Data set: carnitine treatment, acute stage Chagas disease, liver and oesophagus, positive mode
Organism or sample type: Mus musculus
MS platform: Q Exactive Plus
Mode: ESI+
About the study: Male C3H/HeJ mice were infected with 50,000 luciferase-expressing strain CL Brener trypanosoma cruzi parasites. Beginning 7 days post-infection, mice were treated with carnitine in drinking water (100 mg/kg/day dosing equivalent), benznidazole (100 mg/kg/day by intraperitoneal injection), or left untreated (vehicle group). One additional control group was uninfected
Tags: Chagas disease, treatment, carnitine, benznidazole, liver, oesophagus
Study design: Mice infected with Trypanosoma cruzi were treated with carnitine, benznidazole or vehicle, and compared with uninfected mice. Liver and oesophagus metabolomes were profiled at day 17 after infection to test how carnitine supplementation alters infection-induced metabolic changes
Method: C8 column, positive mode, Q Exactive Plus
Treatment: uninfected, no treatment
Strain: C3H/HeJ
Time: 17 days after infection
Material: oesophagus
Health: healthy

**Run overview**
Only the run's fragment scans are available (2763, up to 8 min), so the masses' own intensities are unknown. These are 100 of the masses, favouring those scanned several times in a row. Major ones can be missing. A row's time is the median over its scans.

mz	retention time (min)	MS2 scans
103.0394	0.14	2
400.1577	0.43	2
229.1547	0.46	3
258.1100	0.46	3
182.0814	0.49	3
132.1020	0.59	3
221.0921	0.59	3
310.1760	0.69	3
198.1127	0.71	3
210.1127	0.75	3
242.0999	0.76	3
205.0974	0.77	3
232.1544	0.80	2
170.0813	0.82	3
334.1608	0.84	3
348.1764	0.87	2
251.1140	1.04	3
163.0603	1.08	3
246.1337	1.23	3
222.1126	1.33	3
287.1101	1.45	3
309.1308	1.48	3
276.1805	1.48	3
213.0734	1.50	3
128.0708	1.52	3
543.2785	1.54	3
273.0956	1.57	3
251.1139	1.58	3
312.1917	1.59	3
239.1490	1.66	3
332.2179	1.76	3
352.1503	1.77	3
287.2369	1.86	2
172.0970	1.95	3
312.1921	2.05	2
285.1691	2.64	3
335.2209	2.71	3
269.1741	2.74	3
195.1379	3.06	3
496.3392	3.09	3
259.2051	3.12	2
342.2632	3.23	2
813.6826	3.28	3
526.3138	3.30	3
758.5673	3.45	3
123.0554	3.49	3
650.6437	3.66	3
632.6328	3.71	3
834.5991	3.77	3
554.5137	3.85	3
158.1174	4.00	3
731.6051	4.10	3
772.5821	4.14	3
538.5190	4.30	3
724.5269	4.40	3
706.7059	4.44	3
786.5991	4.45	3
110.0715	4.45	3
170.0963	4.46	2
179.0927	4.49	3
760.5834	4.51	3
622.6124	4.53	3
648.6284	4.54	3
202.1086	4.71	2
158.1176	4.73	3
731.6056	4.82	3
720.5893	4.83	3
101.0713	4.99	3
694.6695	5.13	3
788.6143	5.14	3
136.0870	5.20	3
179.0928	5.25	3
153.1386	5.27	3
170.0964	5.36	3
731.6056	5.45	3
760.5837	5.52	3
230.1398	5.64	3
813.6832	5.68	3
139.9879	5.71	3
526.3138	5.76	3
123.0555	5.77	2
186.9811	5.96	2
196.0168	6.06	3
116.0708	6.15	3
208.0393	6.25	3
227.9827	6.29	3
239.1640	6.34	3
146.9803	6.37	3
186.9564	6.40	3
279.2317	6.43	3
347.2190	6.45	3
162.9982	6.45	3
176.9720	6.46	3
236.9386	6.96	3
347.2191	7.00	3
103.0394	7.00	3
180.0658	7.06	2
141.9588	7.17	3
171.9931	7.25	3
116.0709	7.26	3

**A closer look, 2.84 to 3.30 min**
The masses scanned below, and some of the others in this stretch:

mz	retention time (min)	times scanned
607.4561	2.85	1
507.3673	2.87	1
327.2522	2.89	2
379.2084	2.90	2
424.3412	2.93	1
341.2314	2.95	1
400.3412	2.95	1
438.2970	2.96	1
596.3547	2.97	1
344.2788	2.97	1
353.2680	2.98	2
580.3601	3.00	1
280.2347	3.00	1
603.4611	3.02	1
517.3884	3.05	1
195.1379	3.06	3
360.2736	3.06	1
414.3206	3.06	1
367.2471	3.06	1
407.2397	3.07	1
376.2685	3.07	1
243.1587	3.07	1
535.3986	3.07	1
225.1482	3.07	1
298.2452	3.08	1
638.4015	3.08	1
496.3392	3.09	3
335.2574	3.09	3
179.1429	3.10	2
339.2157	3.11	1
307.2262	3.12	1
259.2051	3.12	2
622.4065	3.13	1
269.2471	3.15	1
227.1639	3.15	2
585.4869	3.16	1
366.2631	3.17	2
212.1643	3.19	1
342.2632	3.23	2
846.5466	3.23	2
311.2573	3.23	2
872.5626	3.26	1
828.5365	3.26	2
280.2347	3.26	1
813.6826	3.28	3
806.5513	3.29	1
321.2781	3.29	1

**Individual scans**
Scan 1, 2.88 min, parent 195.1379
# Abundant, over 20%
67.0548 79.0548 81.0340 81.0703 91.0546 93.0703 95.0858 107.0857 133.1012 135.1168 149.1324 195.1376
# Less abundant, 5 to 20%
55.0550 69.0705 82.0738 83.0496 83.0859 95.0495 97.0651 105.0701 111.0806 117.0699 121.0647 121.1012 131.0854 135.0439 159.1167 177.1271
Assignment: Ion formula C12H19O2+; adduct and structure open.
Annotated peaks:
  m/z 195.1376 precursor
  m/z 177.1271 C12H17O+ loss of H2O
  m/z 159.1167 C12H15+ loss of 2 H2O
  m/z 149.1324 C11H17+ loss of CH2O2
  m/z 135.1168 C10H15+ loss of C2H4O2
  m/z 133.1012 C10H13+ loss of C2H6O2
  m/z 131.0854 C10H11+
  m/z 121.0647 C8H9O+ loss of C4H10O
  m/z 117.0699 C9H9+
  m/z 111.0806 C7H11O+ loss of C5H8O
  m/z 107.0857 C8H11+ loss of C4H8O2
  m/z 105.0701 C8H9+ loss of C4H10O2
  m/z 97.0651 C6H9O+ loss of C6H10O
  m/z 95.0858 C7H11+
  m/z 95.0495 C6H7O+
  m/z 93.0703 C7H9+
  m/z 91.0546 C7H7+
  m/z 83.0859 C6H11+
  m/z 83.0496 C5H7O+
  m/z 81.0703 C6H9+
  m/z 81.0340 C5H5O+
  m/z 79.0548 C6H7+
  m/z 69.0705 C5H9+
  m/z 67.0548 C5H7+
  m/z 55.0550 C4H7+

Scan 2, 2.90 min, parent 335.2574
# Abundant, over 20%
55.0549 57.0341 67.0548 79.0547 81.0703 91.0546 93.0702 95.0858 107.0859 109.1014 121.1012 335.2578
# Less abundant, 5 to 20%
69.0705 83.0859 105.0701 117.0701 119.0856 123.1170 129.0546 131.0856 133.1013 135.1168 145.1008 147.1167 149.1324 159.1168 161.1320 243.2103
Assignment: Ion formula C21H35O3+; adduct and structure open.
Annotated peaks:
  m/z 335.2578 precursor
  m/z 243.2103 C18H27+ loss of C3H8O3
  m/z 161.1320 C12H17+
  m/z 159.1168 C12H15+
  m/z 149.1324 C11H17+
  m/z 147.1167 C11H15+
  m/z 145.1008 C11H13+
  m/z 135.1168 C10H15+
  m/z 133.1013 C10H13+
  m/z 131.0856 C10H11+
  m/z 129.0546 C6H9O3+
  m/z 123.1170 C9H15+
  m/z 119.0856 C9H11+
  m/z 117.0701 C9H9+
  m/z 109.1014 C8H13+
  m/z 107.0859 C8H11+
  m/z 105.0701 C8H9+
  m/z 95.0858 C7H11+
  m/z 93.0702 C7H9+
  m/z 91.0546 C7H7+
  m/z 83.0859 C6H11+
  m/z 81.0703 C6H9+
  m/z 79.0547 C6H7+
  m/z 69.0705 C5H9+
  m/z 67.0548 C5H7+
  m/z 57.0341 C3H5O+
  m/z 55.0549 C4H7+

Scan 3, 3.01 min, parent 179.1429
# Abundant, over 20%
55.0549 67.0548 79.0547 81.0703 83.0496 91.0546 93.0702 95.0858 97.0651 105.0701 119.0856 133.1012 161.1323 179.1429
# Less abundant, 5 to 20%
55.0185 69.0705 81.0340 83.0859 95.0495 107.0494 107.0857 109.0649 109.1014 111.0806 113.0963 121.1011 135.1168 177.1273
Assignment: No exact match. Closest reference: FA 18:2 ([M+H-H2O]+ 263.2369), shifted by -84.0939 (-C6H12). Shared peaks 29, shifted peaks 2. That gives C12H19O+. The link is tentative.
Annotated peaks:
  m/z 179.1429 precursor
  m/z 161.1323 C12H17+ loss of H2O
  m/z 135.1168 C10H15+ loss of C2H4O
  m/z 133.1012 C10H13+ loss of C2H6O
  m/z 119.0856 C9H11+ loss of C3H8O
  m/z 111.0806 C7H11O+ loss of C5H8
  m/z 109.1014 C8H13+ loss of C4H6O
  m/z 109.0649 C7H9O+ loss of C5H10
  m/z 107.0857 C8H11+ loss of C4H8O
  m/z 105.0701 C8H9+ loss of C4H10O
  m/z 97.0651 C6H9O+ loss of C6H10
  m/z 95.0858 C7H11+ loss of C5H8O
  m/z 95.0495 C6H7O+ loss of C6H12
  m/z 93.0702 C7H9+ loss of C5H10O
  m/z 91.0546 C7H7+ loss of C5H12O
  m/z 83.0859 C6H11+ loss of C6H8O
  m/z 83.0496 C5H7O+ loss of C7H12
  m/z 81.0703 C6H9+ loss of C6H10O
  m/z 79.0547 C6H7+
  m/z 69.0705 C5H9+
  m/z 67.0548 C5H7+
  m/z 55.0549 C4H7+
  m/z 55.0185 C3H3O+

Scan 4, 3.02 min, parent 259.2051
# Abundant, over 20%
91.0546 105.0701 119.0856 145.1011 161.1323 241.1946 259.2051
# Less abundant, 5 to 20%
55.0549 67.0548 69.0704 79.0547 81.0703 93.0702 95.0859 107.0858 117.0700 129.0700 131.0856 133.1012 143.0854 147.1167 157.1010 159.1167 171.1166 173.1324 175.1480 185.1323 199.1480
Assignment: Ion formula C18H27O+; adduct and structure open. Class: Fatty Acyls.
Annotated peaks:
  m/z 259.2051 precursor
  m/z 241.1946 C18H25+ loss of H2O
  m/z 199.1480 C15H19+ loss of C3H8O
  m/z 185.1323 C14H17+ loss of C4H10O
  m/z 175.1480 C13H19+ loss of C5H8O
  m/z 173.1324 C13H17+ loss of C5H10O
  m/z 171.1166 C13H15+ loss of C5H12O
  m/z 161.1323 C12H17+ loss of C6H10O
  m/z 159.1167 C12H15+
  m/z 157.1010 C12H13+
  m/z 147.1167 C11H15+
  m/z 145.1011 C11H13+
  m/z 143.0854 C11H11+
  m/z 133.1012 C10H13+
  m/z 131.0856 C10H11+
  m/z 129.0700 C10H9+
  m/z 119.0856 C9H11+
  m/z 117.0700 C9H9+
  m/z 107.0858 C8H11+
  m/z 105.0701 C8H9+
  m/z 95.0859 C7H11+
  m/z 93.0702 C7H9+
  m/z 91.0546 C7H7+
  m/z 81.0703 C6H9+
  m/z 79.0547 C6H7+
  m/z 69.0704 C5H9+
  m/z 67.0548 C5H7+
  m/z 55.0549 C4H7+

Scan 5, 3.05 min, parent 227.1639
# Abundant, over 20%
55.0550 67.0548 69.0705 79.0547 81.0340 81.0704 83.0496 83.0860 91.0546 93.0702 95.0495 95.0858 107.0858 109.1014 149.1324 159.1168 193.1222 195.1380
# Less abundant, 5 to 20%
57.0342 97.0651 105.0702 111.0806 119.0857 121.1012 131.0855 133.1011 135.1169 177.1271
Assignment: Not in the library, but it fragments like FA 18:3;O offset by -68.0626 = -C5H8. (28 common, 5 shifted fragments) Ion C13H23O3+, neutral C13H22O3. The link is tentative.
Annotated peaks:
  m/z 149.1324 C11H17+ loss of C2H6O3
  m/z 135.1169 C10H15+ loss of C3H8O3
  m/z 133.1011 C10H13+
  m/z 131.0855 C10H11+
  m/z 119.0857 C9H11+
  m/z 111.0806 C7H11O+
  m/z 109.1014 C8H13+
  m/z 107.0858 C8H11+
  m/z 105.0702 C8H9+
  m/z 97.0651 C6H9O+
  m/z 95.0858 C7H11+
  m/z 95.0495 C6H7O+
  m/z 93.0702 C7H9+
  m/z 91.0546 C7H7+
  m/z 83.0860 C6H11+
  m/z 83.0496 C5H7O+
  m/z 81.0704 C6H9+
  m/z 81.0340 C5H5O+
  m/z 79.0547 C6H7+
  m/z 69.0705 C5H9+
  m/z 67.0548 C5H7+
  m/z 57.0342 C3H5O+
  m/z 55.0550 C4H7+

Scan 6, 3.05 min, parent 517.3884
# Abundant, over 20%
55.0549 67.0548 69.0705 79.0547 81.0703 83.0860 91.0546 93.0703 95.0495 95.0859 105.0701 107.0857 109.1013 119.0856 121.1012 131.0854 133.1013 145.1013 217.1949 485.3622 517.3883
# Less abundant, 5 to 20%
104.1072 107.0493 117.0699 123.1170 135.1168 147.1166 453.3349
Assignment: Formula only (level 4): ion C32H53O5+; adduct uncertain.
Annotated peaks:
  m/z 517.3883 precursor
  m/z 485.3622 C31H49O4+ loss of CH4O
  m/z 217.1949 C16H25+
  m/z 147.1166 C11H15+
  m/z 145.1013 C11H13+
  m/z 135.1168 C10H15+
  m/z 133.1013 C10H13+
  m/z 131.0854 C10H11+
  m/z 123.1170 C9H15+
  m/z 119.0856 C9H11+
  m/z 117.0699 C9H9+
  m/z 109.1013 C8H13+
  m/z 107.0857 C8H11+
  m/z 107.0493 C7H7O+
  m/z 105.0701 C8H9+
  m/z 95.0859 C7H11+
  m/z 95.0495 C6H7O+
  m/z 93.0703 C7H9+
  m/z 91.0546 C7H7+
  m/z 83.0860 C6H11+
  m/z 81.0703 C6H9+
  m/z 79.0547 C6H7+
  m/z 69.0705 C5H9+
  m/z 67.0548 C5H7+
  m/z 55.0549 C4H7+

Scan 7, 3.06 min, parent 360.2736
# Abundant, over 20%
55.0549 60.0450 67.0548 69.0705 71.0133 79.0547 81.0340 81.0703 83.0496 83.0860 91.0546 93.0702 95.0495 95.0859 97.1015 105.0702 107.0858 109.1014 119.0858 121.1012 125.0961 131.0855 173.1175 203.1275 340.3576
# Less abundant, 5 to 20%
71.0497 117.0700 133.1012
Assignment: Ion formula C19H38NO5+; adduct and structure open. Class: Fatty Acyls.
Annotated peaks:
  m/z 203.1275 C10H19O4+
  m/z 173.1175 C9H17O3+
  m/z 133.1012 C10H13+
  m/z 131.0855 C10H11+
  m/z 125.0961 C8H13O+
  m/z 119.0858 C9H11+
  m/z 117.0700 C9H9+
  m/z 109.1014 C8H13+
  m/z 107.0858 C8H11+
  m/z 105.0702 C8H9+
  m/z 97.1015 C7H13+
  m/z 95.0859 C7H11+
  m/z 95.0495 C6H7O+
  m/z 93.0702 C7H9+
  m/z 91.0546 C7H7+
  m/z 83.0860 C6H11+
  m/z 83.0496 C5H7O+
  m/z 81.0703 C6H9+
  m/z 81.0340 C5H5O+
  m/z 79.0547 C6H7+
  m/z 71.0497 C4H7O+
  m/z 71.0133 C3H3O2+
  m/z 69.0705 C5H9+
  m/z 67.0548 C5H7+
  m/z 55.0549 C4H7+

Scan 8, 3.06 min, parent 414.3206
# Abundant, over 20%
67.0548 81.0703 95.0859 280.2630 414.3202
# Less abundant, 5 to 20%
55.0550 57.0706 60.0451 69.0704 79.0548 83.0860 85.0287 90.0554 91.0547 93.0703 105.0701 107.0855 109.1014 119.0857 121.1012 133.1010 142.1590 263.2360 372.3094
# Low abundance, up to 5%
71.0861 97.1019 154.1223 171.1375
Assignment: Ion formula C23H44NO5+; adduct and structure open.
Annotated peaks:
  m/z 414.3202 precursor
  m/z 280.2630 C18H34NO+
  m/z 171.1375 C10H19O2+
  m/z 154.1223 C9H16NO+
  m/z 142.1590 C9H20N+
  m/z 133.1010 C10H13+
  m/z 119.0857 C9H11+
  m/z 109.1014 C8H13+
  m/z 107.0855 C8H11+
  m/z 105.0701 C8H9+
  m/z 97.1019 C7H13+
  m/z 95.0859 C7H11+
  m/z 93.0703 C7H9+
  m/z 91.0547 C7H7+
  m/z 90.0554 C3H8NO2+
  m/z 85.0287 C4H5O2+
  m/z 83.0860 C6H11+
  m/z 81.0703 C6H9+
  m/z 79.0548 C6H7+
  m/z 71.0861 C5H11+
  m/z 69.0704 C5H9+
  m/z 67.0548 C5H7+
  m/z 60.0451 C2H6NO+
  m/z 57.0706 C4H9+
  m/z 55.0550 C4H7+

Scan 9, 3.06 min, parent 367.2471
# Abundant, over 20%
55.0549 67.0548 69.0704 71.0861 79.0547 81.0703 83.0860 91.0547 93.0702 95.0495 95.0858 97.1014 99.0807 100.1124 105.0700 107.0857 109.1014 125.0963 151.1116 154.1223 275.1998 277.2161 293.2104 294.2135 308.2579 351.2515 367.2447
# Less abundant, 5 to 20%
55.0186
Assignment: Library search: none. No formula scored well. Low-mass fragments fit 125.0963 C8H13O+, 109.1014 C8H13+, 107.0857 C8H11+, 105.0700 C8H9+, 100.1124 C6H14N+, 99.0807 C6H11O+, 97.1014 C7H13+, 95.0858 C7H11+, 95.0495 C6H7O+, 93.0702 C7H9+, 91.0547 C7H7+, 83.0860 C6H11+, 81.0703 C6H9+, 79.0547 C6H7+, 71.0861 C5H11+, 69.0704 C5H9+, 67.0548 C5H7+, 55.0549 C4H7+, 55.0186 C3H3O+. Often a marker: 91.0547 (benzyl or tropylium); isomers are possible.

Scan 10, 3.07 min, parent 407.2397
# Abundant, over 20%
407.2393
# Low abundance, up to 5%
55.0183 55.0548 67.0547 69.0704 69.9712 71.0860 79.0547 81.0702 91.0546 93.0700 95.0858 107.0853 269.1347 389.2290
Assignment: Ion formula probably C21H36NaO6+.
Annotated peaks:
  m/z 407.2393 precursor
  m/z 389.2290 C21H34NaO5+ loss of H2O
  m/z 107.0853 C8H11+
  m/z 95.0858 C7H11+
  m/z 93.0700 C7H9+
  m/z 91.0546 C7H7+
  m/z 81.0702 C6H9+
  m/z 79.0547 C6H7+
  m/z 71.0860 C5H11+
  m/z 69.0704 C5H9+
  m/z 67.0547 C5H7+
  m/z 55.0548 C4H7+
  m/z 55.0183 C3H3O+

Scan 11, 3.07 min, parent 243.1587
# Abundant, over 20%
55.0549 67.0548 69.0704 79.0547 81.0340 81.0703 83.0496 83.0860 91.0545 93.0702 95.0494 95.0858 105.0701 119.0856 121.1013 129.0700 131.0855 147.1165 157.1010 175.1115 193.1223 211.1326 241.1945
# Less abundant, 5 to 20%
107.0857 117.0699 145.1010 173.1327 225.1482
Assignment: Likely formula C13H22O4 ([M+H]+, ion C13H23O4+).
Annotated peaks:
  m/z 225.1482 C13H21O3+ loss of H2O
  m/z 211.1326 C12H19O3+ loss of CH4O
  m/z 193.1223 C12H17O2+
  m/z 175.1115 C12H15O+
  m/z 157.1010 C12H13+
  m/z 147.1165 C11H15+
  m/z 145.1010 C11H13+
  m/z 131.0855 C10H11+
  m/z 129.0700 C10H9+
  m/z 119.0856 C9H11+
  m/z 117.0699 C9H9+
  m/z 107.0857 C8H11+
  m/z 105.0701 C8H9+
  m/z 95.0858 C7H11+
  m/z 95.0494 C6H7O+
  m/z 93.0702 C7H9+
  m/z 91.0545 C7H7+
  m/z 83.0860 C6H11+
  m/z 83.0496 C5H7O+
  m/z 81.0703 C6H9+
  m/z 81.0340 C5H5O+
  m/z 79.0547 C6H7+
  m/z 69.0704 C5H9+
  m/z 67.0548 C5H7+
  m/z 55.0549 C4H7+

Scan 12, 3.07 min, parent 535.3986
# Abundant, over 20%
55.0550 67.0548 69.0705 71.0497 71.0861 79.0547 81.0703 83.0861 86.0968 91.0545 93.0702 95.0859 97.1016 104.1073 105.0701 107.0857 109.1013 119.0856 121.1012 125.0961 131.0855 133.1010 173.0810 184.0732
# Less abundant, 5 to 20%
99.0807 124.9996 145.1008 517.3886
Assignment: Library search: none. No formula scored well. Mass differences fit H2O to 517.3886. Low-mass fragments fit 145.1008 C11H13+, 133.1010 C10H13+, 131.0855 C10H11+, 119.0856 C9H11+, 109.1013 C8H13+, 107.0857 C8H11+, 105.0701 C8H9+, 104.1073 C5H14NO+, 99.0807 C6H11O+, 97.1016 C7H13+, 95.0859 C7H11+, 93.0702 C7H9+, 91.0545 C7H7+, 86.0968 C5H12N+, 83.0861 C6H11+, 81.0703 C6H9+, 79.0547 C6H7+, 71.0861 C5H11+, 71.0497 C4H7O+, 69.0705 C5H9+, 67.0548 C5H7+, 55.0550 C4H7+. Often a marker: 104.1073 (choline), 91.0545 (benzyl or tropylium); isomers are possible.

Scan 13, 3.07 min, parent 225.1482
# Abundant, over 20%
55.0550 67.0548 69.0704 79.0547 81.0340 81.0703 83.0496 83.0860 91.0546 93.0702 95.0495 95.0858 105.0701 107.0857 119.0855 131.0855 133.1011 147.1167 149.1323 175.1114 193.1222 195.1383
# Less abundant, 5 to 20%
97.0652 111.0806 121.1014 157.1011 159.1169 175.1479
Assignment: Ion formula C13H21O3+; adduct and structure open. Class: Fatty Acyls.
Annotated peaks:
  m/z 195.1383 C12H19O2+ loss of CH2O
  m/z 193.1222 C12H17O2+ loss of CH4O
  m/z 175.1114 C12H15O+
  m/z 159.1169 C12H15+
  m/z 157.1011 C12H13+
  m/z 149.1323 C11H17+ loss of C2H4O3
  m/z 147.1167 C11H15+ loss of C2H6O3
  m/z 133.1011 C10H13+ loss of C3H8O3
  m/z 131.0855 C10H11+
  m/z 119.0855 C9H11+
  m/z 111.0806 C7H11O+
  m/z 107.0857 C8H11+
  m/z 105.0701 C8H9+
  m/z 97.0652 C6H9O+
  m/z 95.0858 C7H11+
  m/z 95.0495 C6H7O+
  m/z 93.0702 C7H9+
  m/z 91.0546 C7H7+
  m/z 83.0860 C6H11+
  m/z 83.0496 C5H7O+
  m/z 81.0703 C6H9+
  m/z 81.0340 C5H5O+
  m/z 79.0547 C6H7+
  m/z 69.0704 C5H9+
  m/z 67.0548 C5H7+
  m/z 55.0550 C4H7+

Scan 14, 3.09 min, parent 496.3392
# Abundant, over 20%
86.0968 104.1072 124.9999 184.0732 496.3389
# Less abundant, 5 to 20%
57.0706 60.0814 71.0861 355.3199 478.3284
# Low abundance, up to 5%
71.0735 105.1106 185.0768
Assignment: Ion formula C24H51NO7P+; adduct and structure open.
Annotated peaks:
  m/z 496.3389 precursor
  m/z 478.3284 C24H49NO6P+ loss of H2O
  m/z 355.3199 C22H43O3+
  m/z 184.0732 C5H15NO4P+
  m/z 124.9999 C2H6O4P+
  m/z 104.1072 C5H14NO+
  m/z 86.0968 C5H12N+
  m/z 71.0861 C5H11+
  m/z 60.0814 C3H10N+
  m/z 57.0706 C4H9+

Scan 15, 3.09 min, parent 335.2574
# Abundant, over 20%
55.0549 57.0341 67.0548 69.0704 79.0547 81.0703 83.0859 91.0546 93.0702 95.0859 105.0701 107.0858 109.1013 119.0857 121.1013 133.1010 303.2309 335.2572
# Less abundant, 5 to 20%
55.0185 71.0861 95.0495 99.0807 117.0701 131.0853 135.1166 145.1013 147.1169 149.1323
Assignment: Ion formula C21H35O3+; adduct and structure open.
Annotated peaks:
  m/z 335.2572 precursor
  m/z 149.1323 C11H17+
  m/z 147.1169 C11H15+
  m/z 145.1013 C11H13+
  m/z 135.1166 C10H15+
  m/z 133.1010 C10H13+
  m/z 131.0853 C10H11+
  m/z 119.0857 C9H11+
  m/z 117.0701 C9H9+
  m/z 109.1013 C8H13+
  m/z 107.0858 C8H11+
  m/z 105.0701 C8H9+
  m/z 99.0807 C6H11O+
  m/z 95.0859 C7H11+
  m/z 95.0495 C6H7O+
  m/z 93.0702 C7H9+
  m/z 91.0546 C7H7+
  m/z 83.0859 C6H11+
  m/z 81.0703 C6H9+
  m/z 79.0547 C6H7+
  m/z 71.0861 C5H11+
  m/z 69.0704 C5H9+
  m/z 67.0548 C5H7+
  m/z 57.0341 C3H5O+
  m/z 55.0549 C4H7+
  m/z 55.0185 C3H3O+

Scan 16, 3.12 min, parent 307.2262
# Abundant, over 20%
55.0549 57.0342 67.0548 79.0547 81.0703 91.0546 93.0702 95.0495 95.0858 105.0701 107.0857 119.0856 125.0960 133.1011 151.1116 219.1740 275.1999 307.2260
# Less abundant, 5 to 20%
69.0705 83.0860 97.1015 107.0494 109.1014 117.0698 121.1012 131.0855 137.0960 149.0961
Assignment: Ion formula C19H31O3+; adduct and structure open.
Possible structures for C19H30O3 [M+H]+ (probability):
  CCC=CCC1C(=O)C=CC1CCCCCCCC(=O)OC 10%
  other 90%
Annotated peaks:
  m/z 307.2260 precursor
  m/z 219.1740 C15H23O+ loss of C4H8O2
  m/z 151.1116 C10H15O+
  m/z 149.0961 C10H13O+
  m/z 137.0960 C9H13O+
  m/z 133.1011 C10H13+
  m/z 131.0855 C10H11+
  m/z 125.0960 C8H13O+
  m/z 119.0856 C9H11+
  m/z 117.0698 C9H9+
  m/z 109.1014 C8H13+
  m/z 107.0857 C8H11+
  m/z 107.0494 C7H7O+
  m/z 105.0701 C8H9+
  m/z 97.1015 C7H13+
  m/z 95.0858 C7H11+
  m/z 95.0495 C6H7O+
  m/z 93.0702 C7H9+
  m/z 91.0546 C7H7+
  m/z 83.0860 C6H11+
  m/z 81.0703 C6H9+
  m/z 79.0547 C6H7+
  m/z 69.0705 C5H9+
  m/z 67.0548 C5H7+
  m/z 57.0342 C3H5O+
  m/z 55.0549 C4H7+

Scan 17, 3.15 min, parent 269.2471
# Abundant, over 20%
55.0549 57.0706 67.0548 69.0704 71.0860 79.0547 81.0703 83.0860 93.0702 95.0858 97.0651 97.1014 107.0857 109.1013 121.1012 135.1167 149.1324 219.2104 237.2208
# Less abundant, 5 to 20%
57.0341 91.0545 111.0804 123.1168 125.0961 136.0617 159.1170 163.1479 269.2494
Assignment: Ion formula C17H33O2+; adduct and structure open.
Annotated peaks:
  m/z 269.2494 precursor
  m/z 237.2208 C16H29O+ loss of CH4O
  m/z 219.2104 C16H27+
  m/z 135.1167 C10H15+
  m/z 125.0961 C8H13O+
  m/z 123.1168 C9H15+
  m/z 111.0804 C7H11O+
  m/z 109.1013 C8H13+
  m/z 107.0857 C8H11+
  m/z 97.1014 C7H13+
  m/z 97.0651 C6H9O+
  m/z 95.0858 C7H11+
  m/z 93.0702 C7H9+
  m/z 91.0545 C7H7+
  m/z 83.0860 C6H11+
  m/z 81.0703 C6H9+
  m/z 79.0547 C6H7+
  m/z 71.0860 C5H11+
  m/z 69.0704 C5H9+
  m/z 67.0548 C5H7+
  m/z 57.0706 C4H9+
  m/z 57.0341 C3H5O+
  m/z 55.0549 C4H7+

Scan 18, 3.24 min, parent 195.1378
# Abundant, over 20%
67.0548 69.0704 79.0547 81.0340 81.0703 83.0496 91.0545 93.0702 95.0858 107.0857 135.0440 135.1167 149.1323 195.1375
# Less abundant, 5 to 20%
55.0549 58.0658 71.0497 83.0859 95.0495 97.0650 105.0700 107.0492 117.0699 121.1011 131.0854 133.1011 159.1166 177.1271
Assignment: Ion formula C12H19O2+; adduct and structure open.
Annotated peaks:
  m/z 195.1375 precursor
  m/z 177.1271 C12H17O+ loss of H2O
  m/z 159.1166 C12H15+ loss of 2 H2O
  m/z 149.1323 C11H17+ loss of CH2O2
  m/z 135.1167 C10H15+ loss of C2H4O2
  m/z 133.1011 C10H13+ loss of C2H6O2
  m/z 131.0854 C10H11+
  m/z 117.0699 C9H9+
  m/z 107.0857 C8H11+ loss of C4H8O2
  m/z 107.0492 C7H7O+ loss of C5H12O
  m/z 105.0700 C8H9+ loss of C4H10O2
  m/z 97.0650 C6H9O+ loss of C6H10O
  m/z 95.0858 C7H11+
  m/z 95.0495 C6H7O+
  m/z 93.0702 C7H9+
  m/z 91.0545 C7H7+
  m/z 83.0859 C6H11+
  m/z 83.0496 C5H7O+
  m/z 81.0703 C6H9+
  m/z 81.0340 C5H5O+
  m/z 79.0547 C6H7+
  m/z 71.0497 C4H7O+
  m/z 69.0704 C5H9+
  m/z 67.0548 C5H7+
  m/z 55.0549 C4H7+

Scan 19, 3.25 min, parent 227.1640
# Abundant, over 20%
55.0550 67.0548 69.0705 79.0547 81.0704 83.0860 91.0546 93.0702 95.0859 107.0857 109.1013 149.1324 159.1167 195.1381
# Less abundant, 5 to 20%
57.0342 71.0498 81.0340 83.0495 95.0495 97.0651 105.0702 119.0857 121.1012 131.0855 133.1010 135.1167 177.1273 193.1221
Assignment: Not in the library, but it fragments like FA 18:3;O offset by -68.0626 = -C5H8. (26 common, 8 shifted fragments) Ion C13H23O3+, neutral C13H22O3. The scaffold is a hypothesis.
Annotated peaks:
  m/z 159.1167 C12H15+
  m/z 149.1324 C11H17+ loss of C2H6O3
  m/z 135.1167 C10H15+ loss of C3H8O3
  m/z 133.1010 C10H13+
  m/z 131.0855 C10H11+
  m/z 119.0857 C9H11+
  m/z 109.1013 C8H13+
  m/z 107.0857 C8H11+
  m/z 105.0702 C8H9+
  m/z 97.0651 C6H9O+
  m/z 95.0859 C7H11+
  m/z 95.0495 C6H7O+
  m/z 93.0702 C7H9+
  m/z 91.0546 C7H7+
  m/z 83.0860 C6H11+
  m/z 83.0495 C5H7O+
  m/z 81.0704 C6H9+
  m/z 81.0340 C5H5O+
  m/z 79.0547 C6H7+
  m/z 71.0498 C4H7O+
  m/z 69.0705 C5H9+
  m/z 67.0548 C5H7+
  m/z 57.0342 C3H5O+
  m/z 55.0550 C4H7+

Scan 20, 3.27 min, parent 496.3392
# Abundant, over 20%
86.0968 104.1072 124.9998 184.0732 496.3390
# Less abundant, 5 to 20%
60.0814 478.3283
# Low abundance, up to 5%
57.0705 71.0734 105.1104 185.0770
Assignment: Lipid: LPC 16:0 (C24H50NO7P, [M+H]+).
Annotated peaks:
  m/z 496.3390 precursor
  m/z 478.3283 C24H49NO6P+ loss of H2O
  m/z 184.0732 C5H15NO4P+
  m/z 124.9998 C2H6O4P+
  m/z 104.1072 C5H14NO+
  m/z 86.0968 C5H12N+
  m/z 60.0814 C3H10N+
  m/z 57.0705 C4H9+

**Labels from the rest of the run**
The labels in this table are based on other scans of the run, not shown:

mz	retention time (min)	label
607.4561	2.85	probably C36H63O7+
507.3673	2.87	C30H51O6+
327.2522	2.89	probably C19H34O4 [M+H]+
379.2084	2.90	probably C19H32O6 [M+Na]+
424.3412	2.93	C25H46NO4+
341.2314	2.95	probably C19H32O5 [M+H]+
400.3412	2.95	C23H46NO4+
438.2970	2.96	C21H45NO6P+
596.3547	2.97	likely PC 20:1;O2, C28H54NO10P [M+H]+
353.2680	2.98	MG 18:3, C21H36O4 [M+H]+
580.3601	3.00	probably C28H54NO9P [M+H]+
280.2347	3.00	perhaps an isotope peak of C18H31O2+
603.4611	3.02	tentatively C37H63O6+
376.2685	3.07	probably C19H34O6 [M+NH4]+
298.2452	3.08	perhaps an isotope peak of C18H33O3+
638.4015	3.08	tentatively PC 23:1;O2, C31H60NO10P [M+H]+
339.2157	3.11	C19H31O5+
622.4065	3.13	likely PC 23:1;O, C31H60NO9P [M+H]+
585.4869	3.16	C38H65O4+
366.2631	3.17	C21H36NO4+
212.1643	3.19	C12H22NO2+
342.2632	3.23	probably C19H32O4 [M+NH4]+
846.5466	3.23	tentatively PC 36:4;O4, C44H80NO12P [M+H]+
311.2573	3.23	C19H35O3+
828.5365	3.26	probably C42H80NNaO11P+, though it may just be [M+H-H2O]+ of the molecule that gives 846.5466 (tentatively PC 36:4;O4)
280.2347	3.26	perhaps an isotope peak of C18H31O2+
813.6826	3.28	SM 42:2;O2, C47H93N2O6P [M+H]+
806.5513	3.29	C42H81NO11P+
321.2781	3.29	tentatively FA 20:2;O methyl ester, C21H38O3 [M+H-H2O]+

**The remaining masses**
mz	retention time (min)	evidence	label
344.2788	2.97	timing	probably [M+NH4]+ of the molecule that gives 327.2522 (C19H34O4)
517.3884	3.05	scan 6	C32H53O5+
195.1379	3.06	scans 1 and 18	C12H19O2+
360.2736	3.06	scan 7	C19H38NO5+
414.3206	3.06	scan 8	C23H44NO5+
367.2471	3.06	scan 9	unlabelled
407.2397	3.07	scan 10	tentatively C21H36NaO6+
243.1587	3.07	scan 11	probably C13H22O4 [M+H]+
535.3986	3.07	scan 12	unlabelled
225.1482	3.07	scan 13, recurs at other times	C13H21O3+ (perhaps background, or a peak's tail)
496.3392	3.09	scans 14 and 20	LPC 16:0, C24H50NO7P [M+H]+
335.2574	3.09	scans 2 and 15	C21H35O3+
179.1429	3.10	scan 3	C12H19O+
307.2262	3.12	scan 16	C19H31O3+
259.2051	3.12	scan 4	C18H27O+
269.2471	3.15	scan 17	C17H33O2+
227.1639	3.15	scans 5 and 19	C13H23O3+
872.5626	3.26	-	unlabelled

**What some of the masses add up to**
- At 2.89 min, 2 masses probably come from one molecule, C19H34O4: 327.2522 [M+H]+ and 344.2788 [M+NH4]+.